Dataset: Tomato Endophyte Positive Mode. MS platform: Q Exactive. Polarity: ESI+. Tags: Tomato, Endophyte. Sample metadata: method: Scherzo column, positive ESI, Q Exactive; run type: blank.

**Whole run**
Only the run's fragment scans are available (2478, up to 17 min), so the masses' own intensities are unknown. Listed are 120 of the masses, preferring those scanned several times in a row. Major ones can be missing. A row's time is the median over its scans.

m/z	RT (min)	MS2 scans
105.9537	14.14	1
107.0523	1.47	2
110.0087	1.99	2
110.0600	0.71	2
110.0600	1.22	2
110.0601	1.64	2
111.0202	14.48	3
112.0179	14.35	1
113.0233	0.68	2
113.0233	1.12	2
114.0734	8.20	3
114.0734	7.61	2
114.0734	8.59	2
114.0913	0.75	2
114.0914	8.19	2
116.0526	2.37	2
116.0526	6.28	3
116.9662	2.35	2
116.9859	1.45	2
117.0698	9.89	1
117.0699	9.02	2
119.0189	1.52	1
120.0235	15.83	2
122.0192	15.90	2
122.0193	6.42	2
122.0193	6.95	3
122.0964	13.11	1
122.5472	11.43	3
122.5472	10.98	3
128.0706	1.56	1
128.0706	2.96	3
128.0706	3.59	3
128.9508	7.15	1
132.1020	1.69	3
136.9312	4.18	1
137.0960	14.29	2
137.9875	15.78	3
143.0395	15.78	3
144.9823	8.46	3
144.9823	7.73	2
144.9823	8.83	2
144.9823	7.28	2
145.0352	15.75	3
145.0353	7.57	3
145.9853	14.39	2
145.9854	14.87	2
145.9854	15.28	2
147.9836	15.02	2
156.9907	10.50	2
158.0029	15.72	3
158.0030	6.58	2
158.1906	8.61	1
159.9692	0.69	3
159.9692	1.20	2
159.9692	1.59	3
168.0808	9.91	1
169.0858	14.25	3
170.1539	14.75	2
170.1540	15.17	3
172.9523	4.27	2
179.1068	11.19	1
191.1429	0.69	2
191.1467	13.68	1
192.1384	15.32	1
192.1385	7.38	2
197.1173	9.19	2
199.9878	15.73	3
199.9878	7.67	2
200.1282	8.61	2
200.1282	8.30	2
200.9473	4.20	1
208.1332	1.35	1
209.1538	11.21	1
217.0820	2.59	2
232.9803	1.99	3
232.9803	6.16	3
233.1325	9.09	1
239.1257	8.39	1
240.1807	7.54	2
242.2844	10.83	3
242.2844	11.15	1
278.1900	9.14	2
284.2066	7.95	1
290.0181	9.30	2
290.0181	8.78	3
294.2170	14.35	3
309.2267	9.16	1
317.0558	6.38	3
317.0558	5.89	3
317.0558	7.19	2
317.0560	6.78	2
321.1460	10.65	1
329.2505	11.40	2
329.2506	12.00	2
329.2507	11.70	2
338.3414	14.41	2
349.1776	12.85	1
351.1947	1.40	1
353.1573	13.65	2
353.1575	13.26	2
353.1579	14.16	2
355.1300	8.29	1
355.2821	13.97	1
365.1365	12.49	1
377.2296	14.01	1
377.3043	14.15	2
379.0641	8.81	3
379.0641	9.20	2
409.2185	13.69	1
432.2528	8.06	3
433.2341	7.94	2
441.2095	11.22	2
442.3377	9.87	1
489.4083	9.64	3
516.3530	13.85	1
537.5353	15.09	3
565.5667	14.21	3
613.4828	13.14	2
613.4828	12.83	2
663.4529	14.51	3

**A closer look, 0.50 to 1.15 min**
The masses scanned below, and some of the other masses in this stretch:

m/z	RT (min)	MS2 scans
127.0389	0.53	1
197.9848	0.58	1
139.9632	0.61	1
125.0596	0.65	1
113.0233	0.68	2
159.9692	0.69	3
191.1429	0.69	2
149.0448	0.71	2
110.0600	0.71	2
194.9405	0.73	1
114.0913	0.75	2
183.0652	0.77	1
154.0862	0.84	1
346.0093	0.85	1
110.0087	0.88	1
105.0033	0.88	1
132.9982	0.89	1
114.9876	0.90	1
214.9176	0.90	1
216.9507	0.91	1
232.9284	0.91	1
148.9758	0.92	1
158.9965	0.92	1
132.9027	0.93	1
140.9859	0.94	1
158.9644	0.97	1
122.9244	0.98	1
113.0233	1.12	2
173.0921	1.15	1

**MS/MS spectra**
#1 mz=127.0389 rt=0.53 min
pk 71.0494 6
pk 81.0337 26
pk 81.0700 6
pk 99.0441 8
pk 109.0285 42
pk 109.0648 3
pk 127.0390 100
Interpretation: Level 3: related to the [M+H-H2O]+ ion of 3,4-dihydroxyphenylglycol, OCC(O)c1ccc(O)c(O)c1, with -C2H2 (-26.0157 Da). That gives C6H7O3+. The link is tentative.
Fragment ions:
  71.0494: C4H7O+ loss of C2O2
  81.0337: C5H5O+ loss of CH2O2
  99.0441: C5H7O2+ loss of CO
  109.0285: C6H5O2+ loss of H2O
  127.0390: C6H7O3+ precursor

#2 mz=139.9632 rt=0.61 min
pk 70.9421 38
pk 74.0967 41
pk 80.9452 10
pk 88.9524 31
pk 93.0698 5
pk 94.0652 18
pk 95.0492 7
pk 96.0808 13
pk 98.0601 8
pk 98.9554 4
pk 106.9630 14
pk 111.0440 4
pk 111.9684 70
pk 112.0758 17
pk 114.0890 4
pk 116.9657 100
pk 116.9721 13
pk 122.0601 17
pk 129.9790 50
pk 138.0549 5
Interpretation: Reads as inorganic or metal-containing ion.

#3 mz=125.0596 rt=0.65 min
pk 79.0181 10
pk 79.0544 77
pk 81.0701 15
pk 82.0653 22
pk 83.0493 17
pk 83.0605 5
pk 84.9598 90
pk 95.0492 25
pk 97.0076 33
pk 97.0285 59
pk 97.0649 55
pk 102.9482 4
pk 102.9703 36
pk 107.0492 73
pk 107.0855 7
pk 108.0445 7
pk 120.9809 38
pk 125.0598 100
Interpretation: Likely formula C7H8O2 ([M+H]+, ion C7H9O2+).
Fragment ions:
  79.0181: C5H3O+ loss of C2H6O
  79.0544: C6H7+ loss of CH2O2
  81.0701: C6H9+ loss of CO2
  83.0493: C5H7O+ loss of C2H2O
  95.0492: C6H7O+ loss of CH2O
  97.0285: C5H5O2+ loss of C2H4
  97.0649: C6H9O+ loss of CO
  107.0492: C7H7O+ loss of H2O
  125.0598: C7H9O2+ precursor
Structure candidates for C7H8O2 [M+H]+, most likely first:
  Methylhydroquinone, Cc1cc(O)ccc1O (5%)
  Gastrodigenin, OCc1ccc(O)cc1 (4%)
  3-hydroxybenzyl alcohol, OCc1cccc(O)c1 (4%)
  none of these (87%)

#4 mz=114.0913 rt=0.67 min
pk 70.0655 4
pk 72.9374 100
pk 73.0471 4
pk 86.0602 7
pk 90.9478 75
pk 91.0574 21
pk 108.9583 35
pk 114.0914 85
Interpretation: Ion formula probably C6H12NO+. Some main peaks are unassigned, so the spectrum may be mixed.

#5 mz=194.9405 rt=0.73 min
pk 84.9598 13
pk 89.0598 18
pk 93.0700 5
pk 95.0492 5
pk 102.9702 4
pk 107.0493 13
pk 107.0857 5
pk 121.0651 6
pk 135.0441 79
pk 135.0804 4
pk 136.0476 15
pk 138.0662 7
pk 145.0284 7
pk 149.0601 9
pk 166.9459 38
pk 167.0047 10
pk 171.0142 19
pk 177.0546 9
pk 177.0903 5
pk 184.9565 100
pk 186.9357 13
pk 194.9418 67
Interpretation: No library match. Formula: undetermined. Neutral losses: CO to 166.9459.

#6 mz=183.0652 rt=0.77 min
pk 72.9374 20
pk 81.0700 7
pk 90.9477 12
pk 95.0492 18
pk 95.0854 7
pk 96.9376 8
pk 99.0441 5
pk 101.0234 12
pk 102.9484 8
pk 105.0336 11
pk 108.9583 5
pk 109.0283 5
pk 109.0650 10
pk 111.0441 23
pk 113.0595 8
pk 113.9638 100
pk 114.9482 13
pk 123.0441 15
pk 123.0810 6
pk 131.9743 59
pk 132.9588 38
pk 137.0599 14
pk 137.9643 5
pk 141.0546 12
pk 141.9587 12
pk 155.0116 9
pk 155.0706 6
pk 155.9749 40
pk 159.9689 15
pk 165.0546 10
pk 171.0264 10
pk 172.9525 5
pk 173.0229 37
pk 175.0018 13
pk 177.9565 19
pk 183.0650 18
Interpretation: Composition C9H11O4+; not identified further. Some main peaks are unassigned, so the spectrum may be mixed.

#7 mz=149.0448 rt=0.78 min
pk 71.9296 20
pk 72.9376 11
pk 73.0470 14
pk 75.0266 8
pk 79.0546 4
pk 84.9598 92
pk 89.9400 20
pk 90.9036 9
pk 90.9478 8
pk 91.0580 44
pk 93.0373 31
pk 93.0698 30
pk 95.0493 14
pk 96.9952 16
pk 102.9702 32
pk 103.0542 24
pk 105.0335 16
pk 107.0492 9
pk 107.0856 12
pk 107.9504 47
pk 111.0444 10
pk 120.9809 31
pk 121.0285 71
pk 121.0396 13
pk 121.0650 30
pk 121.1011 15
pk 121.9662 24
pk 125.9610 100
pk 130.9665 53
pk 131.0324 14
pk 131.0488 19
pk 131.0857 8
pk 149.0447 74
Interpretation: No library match. Formula: undetermined. By mass alone: 111.0444 C6H7O2+, 95.0493 C6H7O+.

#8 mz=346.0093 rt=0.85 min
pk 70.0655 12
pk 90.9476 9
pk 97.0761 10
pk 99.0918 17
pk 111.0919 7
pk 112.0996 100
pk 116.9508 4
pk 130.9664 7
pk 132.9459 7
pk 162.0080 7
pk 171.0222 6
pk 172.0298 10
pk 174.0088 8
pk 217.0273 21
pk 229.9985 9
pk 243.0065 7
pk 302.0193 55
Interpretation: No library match. Formula: undetermined. Neutral losses: CO2 to 302.0193. By mass alone: 111.0919 C6H11N2+, 99.0918 C5H11N2+, 97.0761 C5H9N2+, 70.0655 C4H8N+.

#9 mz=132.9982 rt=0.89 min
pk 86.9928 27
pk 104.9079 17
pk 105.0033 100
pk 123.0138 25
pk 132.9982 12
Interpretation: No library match. Formula: undetermined. Neutral losses: CO to 105.0033, CH2O2 to 86.9928.

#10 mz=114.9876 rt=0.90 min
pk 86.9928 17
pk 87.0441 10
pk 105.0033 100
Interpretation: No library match. Formula: undetermined. Neutral losses: CO to 86.9928.

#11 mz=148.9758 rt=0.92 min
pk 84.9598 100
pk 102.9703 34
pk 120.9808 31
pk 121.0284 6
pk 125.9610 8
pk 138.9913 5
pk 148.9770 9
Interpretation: Reads as inorganic or metal-containing ion.

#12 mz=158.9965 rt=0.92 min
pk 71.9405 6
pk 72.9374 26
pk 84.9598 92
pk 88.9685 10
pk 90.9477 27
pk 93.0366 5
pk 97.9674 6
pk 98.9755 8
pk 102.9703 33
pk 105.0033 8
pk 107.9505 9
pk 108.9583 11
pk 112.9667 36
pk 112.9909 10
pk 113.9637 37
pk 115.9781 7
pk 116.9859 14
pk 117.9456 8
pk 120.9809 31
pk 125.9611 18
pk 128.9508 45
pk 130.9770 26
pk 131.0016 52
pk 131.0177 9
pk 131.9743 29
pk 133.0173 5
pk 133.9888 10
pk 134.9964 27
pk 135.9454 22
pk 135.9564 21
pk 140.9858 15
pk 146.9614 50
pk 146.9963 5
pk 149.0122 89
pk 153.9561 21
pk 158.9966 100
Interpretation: Reads as inorganic or metal-containing ion.

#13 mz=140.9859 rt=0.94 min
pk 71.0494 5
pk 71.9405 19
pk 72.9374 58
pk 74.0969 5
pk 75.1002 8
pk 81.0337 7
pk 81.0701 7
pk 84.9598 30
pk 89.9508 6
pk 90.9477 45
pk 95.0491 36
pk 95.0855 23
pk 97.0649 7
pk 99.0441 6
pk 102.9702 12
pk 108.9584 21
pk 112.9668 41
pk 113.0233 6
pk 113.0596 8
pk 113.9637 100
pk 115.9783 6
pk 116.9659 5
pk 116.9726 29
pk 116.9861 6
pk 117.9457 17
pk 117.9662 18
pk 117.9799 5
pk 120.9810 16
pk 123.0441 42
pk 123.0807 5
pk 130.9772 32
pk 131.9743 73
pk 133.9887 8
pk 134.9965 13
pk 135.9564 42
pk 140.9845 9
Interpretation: Reads as inorganic or metal-containing ion.

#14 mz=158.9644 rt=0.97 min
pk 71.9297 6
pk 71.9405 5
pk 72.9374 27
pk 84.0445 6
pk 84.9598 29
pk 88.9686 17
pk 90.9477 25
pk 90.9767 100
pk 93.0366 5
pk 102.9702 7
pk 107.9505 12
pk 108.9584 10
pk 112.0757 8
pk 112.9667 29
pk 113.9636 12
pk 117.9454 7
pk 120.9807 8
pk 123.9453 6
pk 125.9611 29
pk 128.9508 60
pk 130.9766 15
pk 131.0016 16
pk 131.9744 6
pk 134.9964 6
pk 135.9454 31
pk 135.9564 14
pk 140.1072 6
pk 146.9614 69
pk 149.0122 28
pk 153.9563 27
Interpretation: Reads as salt cluster ion.

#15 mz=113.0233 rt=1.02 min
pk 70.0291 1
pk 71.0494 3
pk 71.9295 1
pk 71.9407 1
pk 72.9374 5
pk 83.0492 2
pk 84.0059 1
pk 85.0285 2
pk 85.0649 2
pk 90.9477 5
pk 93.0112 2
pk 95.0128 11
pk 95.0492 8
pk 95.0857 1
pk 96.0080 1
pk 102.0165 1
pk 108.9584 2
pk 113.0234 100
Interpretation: Likely formula C5H4O3 ([M+H]+, ion C5H5O3+).

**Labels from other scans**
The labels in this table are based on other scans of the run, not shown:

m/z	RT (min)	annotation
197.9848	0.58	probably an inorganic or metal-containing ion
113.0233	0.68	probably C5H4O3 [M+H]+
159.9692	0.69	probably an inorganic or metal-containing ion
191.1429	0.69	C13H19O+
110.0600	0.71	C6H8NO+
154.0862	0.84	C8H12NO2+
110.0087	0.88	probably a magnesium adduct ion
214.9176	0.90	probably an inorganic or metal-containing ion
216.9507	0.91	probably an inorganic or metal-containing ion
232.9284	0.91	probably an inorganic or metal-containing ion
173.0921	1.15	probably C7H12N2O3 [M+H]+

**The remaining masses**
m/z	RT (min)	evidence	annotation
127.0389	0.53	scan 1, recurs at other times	C6H7O3+ (perhaps background, or a peak's tail)
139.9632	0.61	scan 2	probably an inorganic or metal-containing ion
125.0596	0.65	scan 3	probably C7H8O2 [M+H]+
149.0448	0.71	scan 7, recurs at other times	unlabelled (perhaps background, or a peak's tail)
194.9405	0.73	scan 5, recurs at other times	unlabelled (perhaps background, or a peak's tail)
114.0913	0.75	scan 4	tentatively C6H12NO+ (the spectrum may be mixed)
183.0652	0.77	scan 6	probably C9H11O4+ (the spectrum may be mixed)
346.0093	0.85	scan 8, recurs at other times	unlabelled (perhaps background, or a peak's tail)
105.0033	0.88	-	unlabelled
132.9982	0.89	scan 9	unlabelled
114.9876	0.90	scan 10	unlabelled
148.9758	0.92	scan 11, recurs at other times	probably an inorganic or metal-containing ion (perhaps background, or a peak's tail)
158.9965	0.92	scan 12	probably an inorganic or metal-containing ion
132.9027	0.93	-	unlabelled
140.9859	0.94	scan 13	probably an inorganic or metal-containing ion
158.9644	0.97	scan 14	probably a salt cluster ion
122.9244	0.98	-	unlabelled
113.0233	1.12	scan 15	probably C5H4O3 [M+H]+